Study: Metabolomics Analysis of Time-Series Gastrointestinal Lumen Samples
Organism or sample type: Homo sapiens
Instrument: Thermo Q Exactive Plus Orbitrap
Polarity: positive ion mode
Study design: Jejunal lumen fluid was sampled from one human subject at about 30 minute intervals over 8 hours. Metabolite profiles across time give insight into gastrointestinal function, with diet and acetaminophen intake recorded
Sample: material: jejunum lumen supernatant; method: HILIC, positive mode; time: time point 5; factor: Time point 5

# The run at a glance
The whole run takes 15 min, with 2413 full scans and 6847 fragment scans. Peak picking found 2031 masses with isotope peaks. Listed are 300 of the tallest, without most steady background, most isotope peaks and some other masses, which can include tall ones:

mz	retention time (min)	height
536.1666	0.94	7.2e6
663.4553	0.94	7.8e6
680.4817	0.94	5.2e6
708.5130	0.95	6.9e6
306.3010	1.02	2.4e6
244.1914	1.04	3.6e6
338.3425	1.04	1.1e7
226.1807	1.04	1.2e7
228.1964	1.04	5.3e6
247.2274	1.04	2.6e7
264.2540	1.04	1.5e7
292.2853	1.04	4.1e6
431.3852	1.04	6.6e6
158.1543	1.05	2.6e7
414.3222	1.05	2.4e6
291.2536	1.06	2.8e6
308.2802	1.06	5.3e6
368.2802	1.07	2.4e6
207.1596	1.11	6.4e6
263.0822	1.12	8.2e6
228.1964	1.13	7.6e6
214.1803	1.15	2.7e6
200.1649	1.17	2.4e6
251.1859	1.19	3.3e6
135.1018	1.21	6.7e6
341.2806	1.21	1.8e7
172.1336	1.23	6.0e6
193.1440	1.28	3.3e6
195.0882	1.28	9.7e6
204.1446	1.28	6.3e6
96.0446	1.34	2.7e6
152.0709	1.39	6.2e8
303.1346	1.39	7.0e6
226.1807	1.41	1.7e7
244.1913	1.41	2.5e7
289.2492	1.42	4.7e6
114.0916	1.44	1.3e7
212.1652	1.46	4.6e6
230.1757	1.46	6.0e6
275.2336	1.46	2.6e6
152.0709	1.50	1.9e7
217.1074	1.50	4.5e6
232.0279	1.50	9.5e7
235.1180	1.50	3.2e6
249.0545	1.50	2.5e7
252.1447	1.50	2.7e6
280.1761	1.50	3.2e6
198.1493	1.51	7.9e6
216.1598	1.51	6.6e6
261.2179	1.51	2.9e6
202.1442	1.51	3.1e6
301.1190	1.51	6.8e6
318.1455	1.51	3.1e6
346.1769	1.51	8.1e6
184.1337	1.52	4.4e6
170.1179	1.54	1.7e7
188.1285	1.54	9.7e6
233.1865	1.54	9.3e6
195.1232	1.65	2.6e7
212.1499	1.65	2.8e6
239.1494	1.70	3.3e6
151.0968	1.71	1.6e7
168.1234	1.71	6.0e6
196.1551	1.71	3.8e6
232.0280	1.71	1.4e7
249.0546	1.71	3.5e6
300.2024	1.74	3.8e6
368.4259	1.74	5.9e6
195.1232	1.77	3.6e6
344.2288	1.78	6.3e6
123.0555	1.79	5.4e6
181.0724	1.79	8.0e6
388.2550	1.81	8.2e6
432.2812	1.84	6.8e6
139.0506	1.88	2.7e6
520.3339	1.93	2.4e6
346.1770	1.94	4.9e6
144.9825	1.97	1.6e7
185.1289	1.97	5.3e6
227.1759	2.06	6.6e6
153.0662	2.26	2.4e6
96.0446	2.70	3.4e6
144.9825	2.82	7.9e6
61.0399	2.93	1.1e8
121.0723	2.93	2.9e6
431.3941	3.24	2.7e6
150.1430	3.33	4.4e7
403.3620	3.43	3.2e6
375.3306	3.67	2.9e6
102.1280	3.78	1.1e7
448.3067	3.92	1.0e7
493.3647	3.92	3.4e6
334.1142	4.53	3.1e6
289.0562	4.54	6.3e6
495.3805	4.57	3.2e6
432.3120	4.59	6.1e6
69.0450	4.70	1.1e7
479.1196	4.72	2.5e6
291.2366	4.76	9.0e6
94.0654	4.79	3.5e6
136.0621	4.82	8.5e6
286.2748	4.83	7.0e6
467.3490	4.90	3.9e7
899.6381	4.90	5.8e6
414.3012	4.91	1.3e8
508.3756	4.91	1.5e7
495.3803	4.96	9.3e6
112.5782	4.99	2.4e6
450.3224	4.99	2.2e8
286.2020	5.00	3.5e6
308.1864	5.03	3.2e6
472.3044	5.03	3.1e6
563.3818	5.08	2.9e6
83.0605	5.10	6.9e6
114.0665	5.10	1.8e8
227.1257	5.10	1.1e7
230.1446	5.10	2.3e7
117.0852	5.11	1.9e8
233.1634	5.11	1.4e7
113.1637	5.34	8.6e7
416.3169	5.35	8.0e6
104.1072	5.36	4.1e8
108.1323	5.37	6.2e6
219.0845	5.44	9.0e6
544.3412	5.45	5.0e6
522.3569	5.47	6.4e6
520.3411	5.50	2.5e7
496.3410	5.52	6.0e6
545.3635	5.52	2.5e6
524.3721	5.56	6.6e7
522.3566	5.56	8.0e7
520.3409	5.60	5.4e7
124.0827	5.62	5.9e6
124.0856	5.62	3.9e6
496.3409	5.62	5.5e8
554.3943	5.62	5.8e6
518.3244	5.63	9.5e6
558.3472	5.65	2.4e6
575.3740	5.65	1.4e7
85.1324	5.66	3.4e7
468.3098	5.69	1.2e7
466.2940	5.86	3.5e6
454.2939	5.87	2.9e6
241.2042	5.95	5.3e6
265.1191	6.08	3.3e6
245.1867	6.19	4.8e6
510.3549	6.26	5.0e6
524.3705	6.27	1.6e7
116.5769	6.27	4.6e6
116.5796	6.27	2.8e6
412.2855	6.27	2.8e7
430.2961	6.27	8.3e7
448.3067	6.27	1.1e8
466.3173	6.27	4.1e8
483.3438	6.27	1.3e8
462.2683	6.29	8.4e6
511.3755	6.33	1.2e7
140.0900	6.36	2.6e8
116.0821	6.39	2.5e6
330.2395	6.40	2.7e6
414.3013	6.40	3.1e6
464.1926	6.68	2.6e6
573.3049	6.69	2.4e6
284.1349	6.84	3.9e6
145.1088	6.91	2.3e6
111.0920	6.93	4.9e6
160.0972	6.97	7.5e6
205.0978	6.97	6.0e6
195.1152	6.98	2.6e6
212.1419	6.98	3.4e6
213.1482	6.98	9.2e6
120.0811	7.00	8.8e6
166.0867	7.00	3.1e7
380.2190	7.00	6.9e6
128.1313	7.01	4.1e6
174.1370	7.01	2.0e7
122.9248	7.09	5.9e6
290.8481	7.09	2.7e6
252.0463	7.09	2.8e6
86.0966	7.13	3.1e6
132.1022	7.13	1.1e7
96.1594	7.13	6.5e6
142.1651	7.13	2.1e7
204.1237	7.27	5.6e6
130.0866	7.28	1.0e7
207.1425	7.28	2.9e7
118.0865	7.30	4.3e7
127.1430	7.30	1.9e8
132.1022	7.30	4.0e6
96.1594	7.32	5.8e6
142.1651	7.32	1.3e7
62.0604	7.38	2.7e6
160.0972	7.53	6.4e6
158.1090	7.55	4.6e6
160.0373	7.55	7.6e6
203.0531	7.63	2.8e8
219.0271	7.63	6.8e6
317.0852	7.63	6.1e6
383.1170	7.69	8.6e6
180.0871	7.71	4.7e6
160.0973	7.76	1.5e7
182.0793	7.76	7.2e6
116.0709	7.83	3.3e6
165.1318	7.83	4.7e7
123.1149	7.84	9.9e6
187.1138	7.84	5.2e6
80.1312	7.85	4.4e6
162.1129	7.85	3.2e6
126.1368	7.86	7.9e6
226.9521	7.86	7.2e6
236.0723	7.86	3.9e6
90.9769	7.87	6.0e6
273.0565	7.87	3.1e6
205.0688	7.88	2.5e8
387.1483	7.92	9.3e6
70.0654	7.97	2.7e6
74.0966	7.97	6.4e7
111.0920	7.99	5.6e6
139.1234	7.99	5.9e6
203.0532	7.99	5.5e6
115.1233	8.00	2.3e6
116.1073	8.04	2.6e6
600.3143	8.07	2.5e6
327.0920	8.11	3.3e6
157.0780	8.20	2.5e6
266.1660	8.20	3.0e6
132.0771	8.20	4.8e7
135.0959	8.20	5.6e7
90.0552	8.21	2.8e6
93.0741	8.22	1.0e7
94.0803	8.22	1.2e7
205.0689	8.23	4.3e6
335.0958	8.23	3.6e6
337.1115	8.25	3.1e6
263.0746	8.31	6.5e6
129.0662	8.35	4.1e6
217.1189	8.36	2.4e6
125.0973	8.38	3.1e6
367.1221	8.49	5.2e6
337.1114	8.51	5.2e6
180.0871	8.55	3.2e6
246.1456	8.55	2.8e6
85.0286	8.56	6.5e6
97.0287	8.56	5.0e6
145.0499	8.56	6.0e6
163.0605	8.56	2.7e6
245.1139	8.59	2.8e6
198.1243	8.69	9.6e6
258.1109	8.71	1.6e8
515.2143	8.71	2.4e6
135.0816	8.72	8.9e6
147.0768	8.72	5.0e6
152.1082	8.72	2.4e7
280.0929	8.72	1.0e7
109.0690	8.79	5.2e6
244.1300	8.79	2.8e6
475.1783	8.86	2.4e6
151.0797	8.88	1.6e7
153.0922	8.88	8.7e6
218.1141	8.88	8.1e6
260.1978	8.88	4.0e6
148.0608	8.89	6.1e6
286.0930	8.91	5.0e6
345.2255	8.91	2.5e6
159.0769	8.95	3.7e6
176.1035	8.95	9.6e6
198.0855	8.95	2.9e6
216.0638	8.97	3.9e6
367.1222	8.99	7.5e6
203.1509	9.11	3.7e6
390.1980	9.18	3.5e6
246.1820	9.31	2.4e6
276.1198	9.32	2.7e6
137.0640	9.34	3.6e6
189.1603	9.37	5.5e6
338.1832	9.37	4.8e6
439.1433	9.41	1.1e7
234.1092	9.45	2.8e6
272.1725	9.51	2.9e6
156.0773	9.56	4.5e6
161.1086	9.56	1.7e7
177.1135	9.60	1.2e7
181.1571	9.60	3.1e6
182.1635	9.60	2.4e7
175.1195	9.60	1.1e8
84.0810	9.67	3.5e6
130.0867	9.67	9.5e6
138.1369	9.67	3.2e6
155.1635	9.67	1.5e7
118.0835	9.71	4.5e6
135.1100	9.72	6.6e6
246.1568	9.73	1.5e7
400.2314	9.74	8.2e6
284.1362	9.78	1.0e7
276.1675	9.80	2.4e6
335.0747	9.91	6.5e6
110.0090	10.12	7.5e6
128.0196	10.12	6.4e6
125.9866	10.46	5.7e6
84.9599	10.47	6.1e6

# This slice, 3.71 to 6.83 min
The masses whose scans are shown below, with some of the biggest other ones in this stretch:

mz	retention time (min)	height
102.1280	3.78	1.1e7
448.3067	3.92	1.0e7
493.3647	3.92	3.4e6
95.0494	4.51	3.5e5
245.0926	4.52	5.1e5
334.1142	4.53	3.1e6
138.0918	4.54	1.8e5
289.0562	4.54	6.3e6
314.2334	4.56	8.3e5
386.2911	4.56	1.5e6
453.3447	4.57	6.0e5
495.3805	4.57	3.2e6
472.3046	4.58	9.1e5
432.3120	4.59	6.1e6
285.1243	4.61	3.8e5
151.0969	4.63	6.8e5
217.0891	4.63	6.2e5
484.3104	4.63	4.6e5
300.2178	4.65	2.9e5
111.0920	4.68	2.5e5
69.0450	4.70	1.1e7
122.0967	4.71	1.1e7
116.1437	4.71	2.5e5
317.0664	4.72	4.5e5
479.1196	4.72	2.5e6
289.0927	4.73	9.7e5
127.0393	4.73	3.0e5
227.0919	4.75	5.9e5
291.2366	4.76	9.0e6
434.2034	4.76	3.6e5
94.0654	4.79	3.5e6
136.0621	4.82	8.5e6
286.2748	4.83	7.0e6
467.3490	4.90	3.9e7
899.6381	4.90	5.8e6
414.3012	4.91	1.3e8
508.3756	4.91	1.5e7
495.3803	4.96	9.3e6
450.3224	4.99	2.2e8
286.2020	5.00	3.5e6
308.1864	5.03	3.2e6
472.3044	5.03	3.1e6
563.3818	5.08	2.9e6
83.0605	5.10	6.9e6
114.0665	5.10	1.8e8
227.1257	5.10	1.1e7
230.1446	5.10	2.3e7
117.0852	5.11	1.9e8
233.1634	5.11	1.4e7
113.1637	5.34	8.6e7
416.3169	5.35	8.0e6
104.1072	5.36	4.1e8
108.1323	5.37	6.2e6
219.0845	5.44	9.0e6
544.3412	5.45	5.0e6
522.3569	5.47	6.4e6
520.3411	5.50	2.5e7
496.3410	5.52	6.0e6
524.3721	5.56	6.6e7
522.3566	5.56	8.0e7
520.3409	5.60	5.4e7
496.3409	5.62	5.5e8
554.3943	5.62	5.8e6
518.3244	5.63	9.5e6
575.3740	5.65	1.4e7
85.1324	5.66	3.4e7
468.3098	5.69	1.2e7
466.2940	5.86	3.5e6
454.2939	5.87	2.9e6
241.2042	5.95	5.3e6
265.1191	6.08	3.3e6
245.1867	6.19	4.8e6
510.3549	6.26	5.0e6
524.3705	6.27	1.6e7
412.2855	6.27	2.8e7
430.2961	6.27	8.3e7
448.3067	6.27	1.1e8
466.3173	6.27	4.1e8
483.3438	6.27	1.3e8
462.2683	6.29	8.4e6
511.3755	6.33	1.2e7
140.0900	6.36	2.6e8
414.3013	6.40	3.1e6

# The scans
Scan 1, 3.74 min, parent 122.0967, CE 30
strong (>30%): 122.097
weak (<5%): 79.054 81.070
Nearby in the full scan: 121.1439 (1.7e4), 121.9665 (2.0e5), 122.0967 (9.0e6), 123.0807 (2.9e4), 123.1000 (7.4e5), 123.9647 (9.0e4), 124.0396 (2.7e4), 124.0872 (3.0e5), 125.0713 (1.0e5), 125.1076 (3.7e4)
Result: Composition C8H12N+; not identified further. A better scan would help confirm this. (p = 0.98).
Assigned peaks: 79.054: C6H7+ (loss of C2H5N); 81.070: C6H9+ (loss of C2H3N); 122.097: C8H12N+ precursor

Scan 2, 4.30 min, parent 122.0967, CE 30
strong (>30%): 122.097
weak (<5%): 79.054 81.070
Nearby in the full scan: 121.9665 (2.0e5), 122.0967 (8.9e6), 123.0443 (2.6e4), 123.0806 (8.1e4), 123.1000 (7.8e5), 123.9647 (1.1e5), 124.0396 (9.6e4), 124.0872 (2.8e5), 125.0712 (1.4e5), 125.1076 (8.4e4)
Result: Composition C8H12N+; not identified further. A better scan would help confirm this. (p = 0.98).
Assigned peaks: 79.054: C6H7+ (loss of C2H5N); 81.070: C6H9+ (loss of C2H3N); 122.097: C8H12N+ precursor

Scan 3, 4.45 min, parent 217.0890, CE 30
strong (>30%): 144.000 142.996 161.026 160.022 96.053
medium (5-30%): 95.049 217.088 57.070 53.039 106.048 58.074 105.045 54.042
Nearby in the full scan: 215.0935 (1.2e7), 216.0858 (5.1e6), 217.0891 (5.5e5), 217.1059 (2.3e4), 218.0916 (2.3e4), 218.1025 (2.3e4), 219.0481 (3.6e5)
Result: Likely magnesium adduct ion: MgC4H16N3O4Na+. (p = 0.55)

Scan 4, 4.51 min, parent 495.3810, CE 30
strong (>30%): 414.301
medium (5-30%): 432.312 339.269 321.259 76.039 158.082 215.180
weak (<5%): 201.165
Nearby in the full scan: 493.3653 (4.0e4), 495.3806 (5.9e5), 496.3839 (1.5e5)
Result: C28H51N2O5+; most likely C28H47NO5 as [M+NH4]+. No structure assigned. (p = 0.74). Class: Steroids and steroid derivatives.
Structure candidates for C28H47NO5 [M+NH4]+, most likely first: CCOC(=O)CNC(=O)CCC(C)C1CCC2C3CCC4CC(O)CCC4(C)C3CC(O)C12C, p=6%; CCOC(=O)CNC(=O)CCC(C)C1CCC2C3C(O)CC4CC(O)CCC4(C)C3CCC12C, p=6%; CCOC1CCC2(C)C(C1)CC(O)C1C2CCC2(C)C(C(C)CCC(=O)NCC(=O)O)CCC12 (in silico), p=3%; not listed, p=85%
Assigned peaks: 76.039: C2H6NO2+; 158.082: C7H12NO3+; 201.165: C15H21+; 215.180: C16H23+; 414.301: C26H40NO3+; 432.312: C26H42NO4+

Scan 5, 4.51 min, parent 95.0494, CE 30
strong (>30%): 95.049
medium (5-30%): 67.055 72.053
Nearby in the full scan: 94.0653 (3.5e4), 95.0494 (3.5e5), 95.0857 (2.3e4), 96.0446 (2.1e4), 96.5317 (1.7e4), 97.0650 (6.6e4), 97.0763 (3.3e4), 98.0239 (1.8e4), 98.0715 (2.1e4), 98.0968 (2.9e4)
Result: Composition C6H7O+; not identified further. A better scan would help confirm this. (p = 0.93).
Assigned peaks: 67.055: C5H7+ (loss of CO); 95.049: C6H7O+ precursor

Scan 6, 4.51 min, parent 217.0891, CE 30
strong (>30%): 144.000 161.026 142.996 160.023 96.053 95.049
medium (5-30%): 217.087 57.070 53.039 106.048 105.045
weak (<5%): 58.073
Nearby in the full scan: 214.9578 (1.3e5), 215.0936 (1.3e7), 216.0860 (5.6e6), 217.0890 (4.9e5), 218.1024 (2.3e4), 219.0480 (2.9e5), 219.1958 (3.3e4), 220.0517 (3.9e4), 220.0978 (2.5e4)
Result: Likely magnesium adduct ion: MgC4H16N3O4Na+. (p = 0.55)

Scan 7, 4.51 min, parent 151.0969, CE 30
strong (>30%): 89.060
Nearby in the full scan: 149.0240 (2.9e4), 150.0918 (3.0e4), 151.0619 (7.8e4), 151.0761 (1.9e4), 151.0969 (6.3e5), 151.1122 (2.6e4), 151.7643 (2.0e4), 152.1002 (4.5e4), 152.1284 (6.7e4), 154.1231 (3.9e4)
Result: C6H15O4+; most likely C6H14O4 as [M+H]+. No structure assigned. (p = 0.77).
Structure candidates for C6H14O4 [M+H]+, most likely first: Triethylene glycol, OCCOCCOCCO, p=41%; not listed, p=59%
Assigned peaks: 89.060: C4H9O2+ (loss of C2H6O2)

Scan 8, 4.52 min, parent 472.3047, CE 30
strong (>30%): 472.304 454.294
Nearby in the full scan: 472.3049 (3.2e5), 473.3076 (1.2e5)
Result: [M+Na]+ of C26H43NO5; probably Glycoursodeoxycholic acid, CC(CCC(=O)NCC(=O)O)C1CCC2C3C(O)CC4CC(O)CCC4(C)C3CCC12C or a near isomer. (p = 0.81). Class: Steroids and steroid derivatives.
Structure candidates for C26H43NO5 [M+Na]+, most likely first: Glycoursodeoxycholic acid, CC(CCC(=O)NCC(=O)O)C1CCC2C3C(O)CC4CC(O)CCC4(C)C3CCC12C, p=28%; glycodeoxycholic acid, CC(CCC(=O)NCC(=O)O)C1CCC2C3CCC4CC(O)CCC4(C)C3CC(O)C12C, p=11%; Glycohyodeoxycholic acid, CC(CCC(=O)NCC(=O)O)C1CCC2C3CC(O)C4CC(O)CCC4(C)C3CCC12C, p=5%; not listed, p=56%
Assigned peaks: 454.294: C26H41NNaO4+ (loss of H2O); 472.304: C26H43NNaO5+ precursor

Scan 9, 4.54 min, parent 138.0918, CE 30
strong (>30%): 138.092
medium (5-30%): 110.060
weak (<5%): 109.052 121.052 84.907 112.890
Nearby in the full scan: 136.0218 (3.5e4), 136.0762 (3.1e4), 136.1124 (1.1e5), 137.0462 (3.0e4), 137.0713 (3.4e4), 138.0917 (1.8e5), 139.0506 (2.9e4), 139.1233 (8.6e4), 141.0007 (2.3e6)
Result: C8H12NO+; most likely C8H11NO as [M+H]+. No structure assigned. (p = 0.94).
Assigned peaks: 109.052: C6H7NO+•; 110.060: C6H8NO+ (loss of C2H4); 138.092: C8H12NO+ precursor

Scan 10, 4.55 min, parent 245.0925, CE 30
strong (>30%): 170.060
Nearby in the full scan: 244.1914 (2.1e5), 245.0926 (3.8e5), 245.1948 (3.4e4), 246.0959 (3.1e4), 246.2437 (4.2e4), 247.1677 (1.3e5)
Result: Best ion formula, uncertain: C13H13N2O3+. (p = 0.73).
Assigned peaks: 170.060: C11H8NO+ (loss of C2H5NO2)

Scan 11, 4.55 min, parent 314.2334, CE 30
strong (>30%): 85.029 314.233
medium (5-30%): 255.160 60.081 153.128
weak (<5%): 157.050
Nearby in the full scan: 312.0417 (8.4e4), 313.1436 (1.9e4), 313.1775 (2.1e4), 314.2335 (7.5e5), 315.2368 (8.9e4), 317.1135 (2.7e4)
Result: Lipid CAR 10:1 (C17H32NO4, [M]+), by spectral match. The chain is known only by its carbons and double bonds. Compound class: acylcarnitine.
Assigned peaks: 60.081: C3H10N+; 85.029: C4H5O2+; 153.128: C10H17O+; 255.160: C14H23O4+ (loss of C3H9N); 314.233: C17H32NO4+ precursor

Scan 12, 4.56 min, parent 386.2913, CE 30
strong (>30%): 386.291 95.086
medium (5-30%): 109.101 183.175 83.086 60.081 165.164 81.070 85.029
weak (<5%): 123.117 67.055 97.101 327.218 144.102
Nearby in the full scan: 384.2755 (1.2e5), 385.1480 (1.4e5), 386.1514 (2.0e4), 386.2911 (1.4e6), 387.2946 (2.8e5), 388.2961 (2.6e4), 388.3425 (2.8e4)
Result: C21H40NO5+; most likely C21H39NO5 as [M+H]+. No structure assigned. (p = 0.83).
Assigned peaks: 60.081: C3H10N+; 67.055: C5H7+; 81.070: C6H9+; 83.086: C6H11+; 85.029: C4H5O2+; 95.086: C7H11+; 97.101: C7H13+; 109.101: C8H13+; 123.117: C9H15+; 144.102: C7H14NO2+; 165.164: C12H21+; 183.175: C12H23O+; 327.218: C18H31O5+ (loss of C3H9N); 386.291: C21H40NO5+ precursor

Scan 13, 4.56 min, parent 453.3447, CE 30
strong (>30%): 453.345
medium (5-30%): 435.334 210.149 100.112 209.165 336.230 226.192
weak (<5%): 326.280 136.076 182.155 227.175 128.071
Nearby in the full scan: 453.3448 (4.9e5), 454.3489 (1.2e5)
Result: Composition C24H45N4O4+; not identified further. (p = 1.00). Class: Lactams.
Assigned peaks: 100.112: C6H14N+; 128.071: C6H10NO2+; 136.076: C8H10NO+; 182.155: C11H20NO+; 209.165: C12H21N2O+; 210.149: C12H20NO2+; 226.192: C12H24N3O+; 227.175: C12H23N2O2+; 336.230: C20H32O4+•; 435.334: C24H43N4O3+ (loss of H2O); 453.345: C24H45N4O4+ precursor

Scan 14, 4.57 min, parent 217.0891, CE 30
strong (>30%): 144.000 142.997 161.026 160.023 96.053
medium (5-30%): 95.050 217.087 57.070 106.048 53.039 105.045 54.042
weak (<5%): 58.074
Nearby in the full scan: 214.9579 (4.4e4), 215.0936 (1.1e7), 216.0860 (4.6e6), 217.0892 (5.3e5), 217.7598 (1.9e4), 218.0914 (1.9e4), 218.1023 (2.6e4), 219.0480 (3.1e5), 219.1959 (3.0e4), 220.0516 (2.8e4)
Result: Likely magnesium adduct ion: MgC4H16N3O4Na+. (p = 0.55)

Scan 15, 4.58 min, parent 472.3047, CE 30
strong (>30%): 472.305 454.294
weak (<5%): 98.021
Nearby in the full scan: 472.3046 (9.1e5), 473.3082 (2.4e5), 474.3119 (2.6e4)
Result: [M+Na]+ of C26H43NO5; probably Glycoursodeoxycholic acid, CC(CCC(=O)NCC(=O)O)C1CCC2C3C(O)CC4CC(O)CCC4(C)C3CCC12C or a near isomer. (p = 0.81). Class: Steroids and steroid derivatives.
Structure candidates for C26H43NO5 [M+Na]+, most likely first: Glycoursodeoxycholic acid, CC(CCC(=O)NCC(=O)O)C1CCC2C3C(O)CC4CC(O)CCC4(C)C3CCC12C, p=28%; glycodeoxycholic acid, CC(CCC(=O)NCC(=O)O)C1CCC2C3CCC4CC(O)CCC4(C)C3CC(O)C12C, p=11%; Glycohyodeoxycholic acid, CC(CCC(=O)NCC(=O)O)C1CCC2C3CC(O)C4CC(O)CCC4(C)C3CCC12C, p=5%; not listed, p=56%
Assigned peaks: 98.021: C2H5NNaO2+; 454.294: C26H41NNaO4+ (loss of H2O); 472.305: C26H43NNaO5+ precursor

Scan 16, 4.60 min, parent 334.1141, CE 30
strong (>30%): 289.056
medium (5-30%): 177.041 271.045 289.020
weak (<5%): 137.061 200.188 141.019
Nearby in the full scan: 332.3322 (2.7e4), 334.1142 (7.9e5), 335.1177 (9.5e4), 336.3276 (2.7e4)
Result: Ranked ion formulas (unconfirmed): C13H20NO9+, score 0.90. Assuming C13H20NO9+: assigned product ions: 289.056 C11H13O9+, 271.045 C11H11O8+, 141.019 C6H5O4+, 137.061 C8H9O2+. Losses from the precursor: C2H7N to 289.056.

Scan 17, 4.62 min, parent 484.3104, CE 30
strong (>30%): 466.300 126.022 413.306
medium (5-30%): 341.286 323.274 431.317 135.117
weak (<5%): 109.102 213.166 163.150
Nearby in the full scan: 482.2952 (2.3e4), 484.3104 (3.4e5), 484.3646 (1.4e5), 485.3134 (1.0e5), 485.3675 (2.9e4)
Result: Taurolithocholic acid, CC(CCC(=O)NCCS(=O)(=O)O)C1CCC2C3CCC4CC(O)CCC4(C)C3CCC12C or a close isomer (C26H45NO5S, [M+H]+). (p = 1.00). Class: Steroids and steroid derivatives.
Structure candidates for C26H45NO5S [M+H]+, most likely first: Taurolithocholic acid, CC(CCC(=O)NCCS(=O)(=O)O)C1CCC2C3CCC4CC(O)CCC4(C)C3CCC12C, p=28%; CC(CCC(=O)NCCS(=O)(=O)O)C1CCC2C3CCC4CC(O)CCC4(C)C3CC(C)C12, p=4%; not listed, p=68%
Assigned peaks: 109.102: C8H13+; 126.022: C2H8NO3S+; 135.117: C10H15+; 323.274: C24H35+; 341.286: C24H37O+; 466.300: C26H44NO4S+ (loss of H2O)

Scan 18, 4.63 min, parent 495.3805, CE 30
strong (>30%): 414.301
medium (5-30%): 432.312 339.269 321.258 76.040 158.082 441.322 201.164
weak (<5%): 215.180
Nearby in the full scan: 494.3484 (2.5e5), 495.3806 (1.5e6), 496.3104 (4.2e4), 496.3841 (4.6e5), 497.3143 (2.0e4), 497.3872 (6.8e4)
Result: C28H51N2O5+; most likely C28H47NO5 as [M+NH4]+. No structure assigned. (p = 0.74). Class: Steroids and steroid derivatives.
Structure candidates for C28H47NO5 [M+NH4]+, most likely first: CCOC(=O)CNC(=O)CCC(C)C1CCC2C3CCC4CC(O)CCC4(C)C3CC(O)C12C, p=6%; CCOC(=O)CNC(=O)CCC(C)C1CCC2C3C(O)CC4CC(O)CCC4(C)C3CCC12C, p=6%; CCOC1CCC2(C)C(C1)CC(O)C1C2CCC2(C)C(C(C)CCC(=O)NCC(=O)O)CCC12 (in silico), p=3%; not listed, p=85%
Assigned peaks: 76.040: C2H6NO2+; 158.082: C7H12NO3+; 201.164: C15H21+; 215.180: C16H23+; 414.301: C26H40NO3+; 432.312: C26H42NO4+

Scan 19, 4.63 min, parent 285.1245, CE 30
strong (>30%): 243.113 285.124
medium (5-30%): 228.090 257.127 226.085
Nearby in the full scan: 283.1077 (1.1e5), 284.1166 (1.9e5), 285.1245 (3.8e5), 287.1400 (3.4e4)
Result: C16H17N2O3+; most likely C16H16N2O3 as [M+H]+. No structure assigned. (p = 0.76).
Assigned peaks: 228.090: C13H12N2O2+•; 243.113: C14H15N2O2+ (loss of C2H2O); 285.124: C16H17N2O3+ precursor

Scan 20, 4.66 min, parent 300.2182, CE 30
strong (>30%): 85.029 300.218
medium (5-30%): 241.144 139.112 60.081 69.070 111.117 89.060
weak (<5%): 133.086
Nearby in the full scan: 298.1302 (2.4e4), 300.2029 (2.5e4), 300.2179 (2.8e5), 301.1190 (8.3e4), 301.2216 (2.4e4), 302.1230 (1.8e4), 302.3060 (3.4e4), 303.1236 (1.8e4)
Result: [M+H]+ of CAR 9:1, C16H29NO4 (rule-based lipid annotation).
Assigned peaks: 60.081: C3H10N+; 69.070: C5H9+; 85.029: C4H5O2+; 111.117: C8H15+; 139.112: C9H15O+; 241.144: C13H21O4+ (loss of C3H9N); 300.218: C16H30NO4+ precursor

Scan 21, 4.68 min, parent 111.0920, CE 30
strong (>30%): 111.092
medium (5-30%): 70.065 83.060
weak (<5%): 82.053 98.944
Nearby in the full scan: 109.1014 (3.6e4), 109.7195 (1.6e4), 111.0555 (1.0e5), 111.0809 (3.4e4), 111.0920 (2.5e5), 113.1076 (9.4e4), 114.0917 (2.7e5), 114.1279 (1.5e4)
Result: Composition C6H11N2+; not identified further. (p = 1.00).
Assigned peaks: 70.065: C4H8N+ (loss of C2H3N); 83.060: C4H7N2+ (loss of C2H4); 111.092: C6H11N2+ precursor

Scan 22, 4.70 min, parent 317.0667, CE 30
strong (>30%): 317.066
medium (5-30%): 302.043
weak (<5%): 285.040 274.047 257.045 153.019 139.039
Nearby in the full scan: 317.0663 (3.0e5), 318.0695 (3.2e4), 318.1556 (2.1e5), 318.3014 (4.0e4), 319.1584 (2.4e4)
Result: Composition C16H13O7+; not identified further. (p = 1.00). Class: Flavonoids.
Assigned peaks: 139.039: C7H7O3+; 153.019: C7H5O4+; 257.045: C14H9O5+ (loss of C2H4O2); 274.047: C14H10O6+•; 285.040: C15H9O6+ (loss of CH4O); 302.043: C15H10O7+•; 317.066: C16H13O7+ precursor

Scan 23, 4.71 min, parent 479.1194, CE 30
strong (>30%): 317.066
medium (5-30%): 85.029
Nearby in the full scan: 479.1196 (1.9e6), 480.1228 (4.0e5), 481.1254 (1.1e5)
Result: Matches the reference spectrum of Isorhamnetin-3-O-glucoside. Formula C22H22O12, ion [M+H]+, structure COc1cc(-c2oc3cc(O)cc(O)c3c(=O)c2OC2OC(CO)C(O)C(O)C2O)ccc1O. Ambiguous: Rhamnetin 3-galactoside (COc1cc(O)c2c(=O)c(OC3OC(CO)C(O)C(O)C3O)c(-c3ccc(O)c(O)c3)oc2c1) fits too. Belongs to Phenylpropanoids and polyketides / Flavonoids.
Assigned peaks: 85.029: C4H5O2+; 317.066: C16H13O7+

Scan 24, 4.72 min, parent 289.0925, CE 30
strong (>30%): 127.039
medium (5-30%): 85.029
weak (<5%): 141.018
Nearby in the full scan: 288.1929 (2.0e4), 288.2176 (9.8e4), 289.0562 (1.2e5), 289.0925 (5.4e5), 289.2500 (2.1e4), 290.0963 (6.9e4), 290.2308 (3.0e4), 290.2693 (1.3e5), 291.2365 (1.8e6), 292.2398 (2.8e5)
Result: Composition C12H17O8+; not identified further. (p = 1.00).
Assigned peaks: 85.029: C4H5O2+; 127.039: C6H7O3+; 141.018: C6H5O4+

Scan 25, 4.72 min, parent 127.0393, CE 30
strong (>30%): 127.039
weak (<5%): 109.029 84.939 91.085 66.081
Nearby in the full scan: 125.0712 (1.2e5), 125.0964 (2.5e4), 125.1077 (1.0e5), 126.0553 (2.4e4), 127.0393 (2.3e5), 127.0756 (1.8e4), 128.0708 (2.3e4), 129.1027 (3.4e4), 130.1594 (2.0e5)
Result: Composition C6H7O3+; not identified further.

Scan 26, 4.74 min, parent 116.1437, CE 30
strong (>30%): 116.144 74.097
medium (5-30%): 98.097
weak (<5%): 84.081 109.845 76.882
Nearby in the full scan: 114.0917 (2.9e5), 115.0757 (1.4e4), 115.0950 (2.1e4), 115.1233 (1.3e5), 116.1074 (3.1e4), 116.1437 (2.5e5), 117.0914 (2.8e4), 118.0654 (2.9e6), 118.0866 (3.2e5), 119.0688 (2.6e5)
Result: C7H18N+; most likely C7H17N as [M+H]+. No structure assigned. (p = 0.93). Class: Organonitrogen compounds.
Assigned peaks: 74.097: C4H12N+ (loss of C3H6); 116.144: C7H18N+ precursor

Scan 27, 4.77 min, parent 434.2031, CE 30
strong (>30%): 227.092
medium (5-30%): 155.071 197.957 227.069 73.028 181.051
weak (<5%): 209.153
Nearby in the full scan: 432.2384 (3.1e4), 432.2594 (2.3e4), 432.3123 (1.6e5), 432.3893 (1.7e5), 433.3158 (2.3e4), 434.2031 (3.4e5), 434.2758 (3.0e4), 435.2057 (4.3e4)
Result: C19H32NO10+; most likely C19H28O10 as [M+NH4]+. No structure assigned. (p = 0.86).
Assigned peaks: 73.028: C3H5O2+; 155.071: C8H11O3+; 181.051: C9H9O4+; 209.153: C13H21O2+; 227.092: C11H15O5+

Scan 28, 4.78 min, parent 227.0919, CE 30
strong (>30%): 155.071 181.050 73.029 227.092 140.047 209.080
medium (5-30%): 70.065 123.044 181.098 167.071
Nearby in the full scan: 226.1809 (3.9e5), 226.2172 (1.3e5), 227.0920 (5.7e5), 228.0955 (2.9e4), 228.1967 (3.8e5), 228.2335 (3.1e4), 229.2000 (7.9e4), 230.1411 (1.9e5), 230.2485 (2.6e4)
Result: Comes out with scan 27, whose fragments include this mass, so it may be a piece broken off in the ion source. Without that clue: The ion is best explained as C11H15O5+.
Assigned peaks: 73.029: C3H5O2+; 123.044: C7H7O2+; 140.047: C7H8O3+•; 155.071: C8H11O3+ (loss of C3H4O2); 167.071: C9H11O3+ (loss of C2H4O2); 181.050: C9H9O4+ (loss of C2H6O); 227.092: C11H15O5+ precursor

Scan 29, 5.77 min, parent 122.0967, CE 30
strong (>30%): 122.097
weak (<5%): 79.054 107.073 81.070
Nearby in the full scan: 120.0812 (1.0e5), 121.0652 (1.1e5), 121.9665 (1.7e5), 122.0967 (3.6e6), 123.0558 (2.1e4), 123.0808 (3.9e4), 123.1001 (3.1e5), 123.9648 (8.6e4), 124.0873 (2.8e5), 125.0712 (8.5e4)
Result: Composition C8H12N+; not identified further. (p = 1.00).
Assigned peaks: 79.054: C6H7+ (loss of C2H5N); 81.070: C6H9+ (loss of C2H3N); 107.073: C7H9N+•; 122.097: C8H12N+ precursor

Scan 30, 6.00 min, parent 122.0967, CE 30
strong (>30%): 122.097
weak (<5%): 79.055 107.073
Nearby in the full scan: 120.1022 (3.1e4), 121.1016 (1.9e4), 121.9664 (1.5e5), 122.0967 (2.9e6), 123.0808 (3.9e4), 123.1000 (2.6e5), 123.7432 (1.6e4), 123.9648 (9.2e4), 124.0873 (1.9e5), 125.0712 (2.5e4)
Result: C8H12N+; most likely C8H11N as [M+H]+. No structure assigned. A better scan would help confirm this. (p = 0.72).
Structure candidates for C8H11N [M+H]+, most likely first: 2,4,6-Trimethylpyridine, Cc1cc(C)nc(C)c1, p=37%; 2,6-Xylidine, Cc1cccc(C)c1N, p=6%; not listed, p=57%
Assigned peaks: 79.055: C6H7+ (loss of C2H5N); 107.073: C7H9N+•; 122.097: C8H12N+ precursor

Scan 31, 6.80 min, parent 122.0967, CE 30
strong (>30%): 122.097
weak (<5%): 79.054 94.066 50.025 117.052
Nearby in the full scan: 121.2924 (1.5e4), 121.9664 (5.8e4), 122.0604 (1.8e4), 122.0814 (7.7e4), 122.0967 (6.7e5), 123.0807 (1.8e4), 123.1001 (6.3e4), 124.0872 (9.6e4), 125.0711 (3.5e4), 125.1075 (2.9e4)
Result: Composition C8H12N+; not identified further. (p = 0.97).
Structure candidates for C8H11N [M+H]+, most likely first: N-ethylaniline, CCNc1ccccc1, p=12%; C=C1C=CN2CCCC12 (in silico), p=6%; 2-Ethylaniline, CCc1ccccc1N, p=5%; not listed, p=77%
Assigned peaks: 79.054: C6H7+ (loss of C2H5N); 94.066: C6H8N+ (loss of C2H4); 122.097: C8H12N+ precursor

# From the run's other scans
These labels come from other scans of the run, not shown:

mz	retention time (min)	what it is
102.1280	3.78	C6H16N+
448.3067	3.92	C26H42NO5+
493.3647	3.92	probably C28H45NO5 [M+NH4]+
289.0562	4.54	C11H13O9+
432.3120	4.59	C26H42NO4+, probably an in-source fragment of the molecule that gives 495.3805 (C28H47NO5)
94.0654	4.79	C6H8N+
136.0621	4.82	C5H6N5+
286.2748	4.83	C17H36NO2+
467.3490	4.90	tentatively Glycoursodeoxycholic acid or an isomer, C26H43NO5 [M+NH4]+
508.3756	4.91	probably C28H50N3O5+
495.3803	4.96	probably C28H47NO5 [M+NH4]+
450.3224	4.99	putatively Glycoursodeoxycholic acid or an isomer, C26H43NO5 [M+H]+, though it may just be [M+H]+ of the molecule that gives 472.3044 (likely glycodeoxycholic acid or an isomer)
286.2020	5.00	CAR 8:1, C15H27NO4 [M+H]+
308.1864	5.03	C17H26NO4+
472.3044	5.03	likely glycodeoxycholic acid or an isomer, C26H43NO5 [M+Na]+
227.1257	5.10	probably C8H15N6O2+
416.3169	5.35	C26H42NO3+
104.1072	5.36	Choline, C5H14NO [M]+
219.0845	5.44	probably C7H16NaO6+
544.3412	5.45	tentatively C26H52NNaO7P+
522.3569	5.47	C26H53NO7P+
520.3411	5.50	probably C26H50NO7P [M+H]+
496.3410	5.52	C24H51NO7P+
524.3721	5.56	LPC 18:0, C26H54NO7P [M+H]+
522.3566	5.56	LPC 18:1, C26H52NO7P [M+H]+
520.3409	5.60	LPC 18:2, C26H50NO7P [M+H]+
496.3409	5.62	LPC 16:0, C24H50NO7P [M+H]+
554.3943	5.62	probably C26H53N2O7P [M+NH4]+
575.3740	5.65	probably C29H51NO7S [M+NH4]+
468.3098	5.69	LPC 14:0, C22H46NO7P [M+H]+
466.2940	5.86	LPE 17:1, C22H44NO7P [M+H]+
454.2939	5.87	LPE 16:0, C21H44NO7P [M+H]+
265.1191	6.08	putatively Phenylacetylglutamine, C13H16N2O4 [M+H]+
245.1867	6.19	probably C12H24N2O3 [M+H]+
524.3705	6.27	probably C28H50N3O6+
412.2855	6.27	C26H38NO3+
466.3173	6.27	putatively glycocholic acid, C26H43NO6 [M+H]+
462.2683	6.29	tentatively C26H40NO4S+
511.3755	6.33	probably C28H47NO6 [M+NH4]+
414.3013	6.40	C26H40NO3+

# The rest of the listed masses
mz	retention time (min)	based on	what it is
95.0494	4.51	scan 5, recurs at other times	probably C6H7O+ (perhaps background, or a peak's tail)
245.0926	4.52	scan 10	tentatively C13H13N2O3+
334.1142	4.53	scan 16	unassigned
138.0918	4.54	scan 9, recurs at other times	probably C8H11NO [M+H]+ (perhaps background, or a peak's tail)
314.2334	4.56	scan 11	putatively CAR 10:1, C17H32NO4 [M]+
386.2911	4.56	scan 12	probably C21H39NO5 [M+H]+
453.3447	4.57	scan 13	C24H45N4O4+
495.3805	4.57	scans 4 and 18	probably C28H47NO5 [M+NH4]+
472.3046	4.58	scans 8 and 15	likely Glycoursodeoxycholic acid or an isomer, C26H43NO5 [M+Na]+
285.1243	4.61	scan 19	probably C16H16N2O3 [M+H]+
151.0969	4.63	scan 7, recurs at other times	probably C6H14O4 [M+H]+ (perhaps background, or a peak's tail)
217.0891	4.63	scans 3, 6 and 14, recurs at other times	probably a magnesium adduct ion (perhaps background, or a peak's tail)
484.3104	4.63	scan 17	Taurolithocholic acid or an isomer, C26H45NO5S [M+H]+
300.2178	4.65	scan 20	CAR 9:1, C16H29NO4 [M+H]+
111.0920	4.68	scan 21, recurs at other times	C6H11N2+ (perhaps background, or a peak's tail)
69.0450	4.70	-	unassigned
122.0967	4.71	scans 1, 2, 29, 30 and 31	probably C8H11N [M+H]+
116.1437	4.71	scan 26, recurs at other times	probably C7H17N [M+H]+ (perhaps background, or a peak's tail)
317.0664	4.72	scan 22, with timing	C16H13O7+, probably an in-source fragment of the molecule that gives 479.1196 (putatively Isorhamnetin-3-O-glucoside or an isomer)
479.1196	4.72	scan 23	putatively Isorhamnetin-3-O-glucoside or an isomer, C22H22O12 [M+H]+
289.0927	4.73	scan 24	C12H17O8+
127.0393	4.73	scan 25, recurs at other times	probably C6H7O3+ (perhaps background, or a peak's tail)
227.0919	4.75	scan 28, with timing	C11H15O5+, probably an in-source fragment of the molecule that gives 434.2034 (C19H28O10)
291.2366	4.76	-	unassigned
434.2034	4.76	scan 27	probably C19H28O10 [M+NH4]+
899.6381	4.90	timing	probably [2M+H]+ of the molecule that gives 467.3490 (tentatively Glycoursodeoxycholic acid or an isomer)
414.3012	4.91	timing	probably [M+H-2H2O]+ of the molecule that gives 467.3490 (tentatively Glycoursodeoxycholic acid or an isomer)
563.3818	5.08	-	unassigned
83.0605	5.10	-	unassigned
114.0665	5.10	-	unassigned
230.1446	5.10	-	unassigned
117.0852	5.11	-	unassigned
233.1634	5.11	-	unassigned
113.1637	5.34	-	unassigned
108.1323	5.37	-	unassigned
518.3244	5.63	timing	probably [M+Na]+ of the molecule that gives 496.3409 (LPC 16:0)
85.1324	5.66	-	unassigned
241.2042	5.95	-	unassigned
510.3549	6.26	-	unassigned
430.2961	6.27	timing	probably [M+H-2H2O]+ of the molecule that gives 466.3173 (putatively glycocholic acid)
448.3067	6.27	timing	probably [M+H-H2O]+ of the molecule that gives 466.3173 (putatively glycocholic acid)
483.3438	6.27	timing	probably [M+NH4]+ of the molecule that gives 466.3173 (putatively glycocholic acid)
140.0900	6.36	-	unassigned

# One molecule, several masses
- At 4.57 min, 2 masses probably come from one molecule, C28H47NO5: 495.3805 [M+NH4]+ and 432.3120 fragment.
- At 4.72 min, 2 masses probably come from one molecule, putatively Isorhamnetin-3-O-glucoside or an isomer (C22H22O12): 479.1196 [M+H]+ and 317.0664 fragment.
- At 4.76 min, 2 masses probably come from one molecule, C19H28O10: 434.2034 [M+NH4]+ and 227.0919 fragment.
- At 4.90 min, 3 masses probably come from one molecule, tentatively Glycoursodeoxycholic acid or an isomer (C26H43NO5): 467.3490 [M+NH4]+, 414.3012 [M+H-2H2O]+ and 899.6381 [2M+H]+.
- At 5.62 min, 2 masses probably come from one molecule, LPC 16:0 (C24H50NO7P): 496.3409 [M+H]+ and 518.3244 [M+Na]+.
- At 6.27 min, 4 masses probably come from one molecule, putatively glycocholic acid (C26H43NO6): 466.3173 [M+H]+, 483.3438 [M+NH4]+, 448.3067 [M+H-H2O]+ and 430.2961 [M+H-2H2O]+.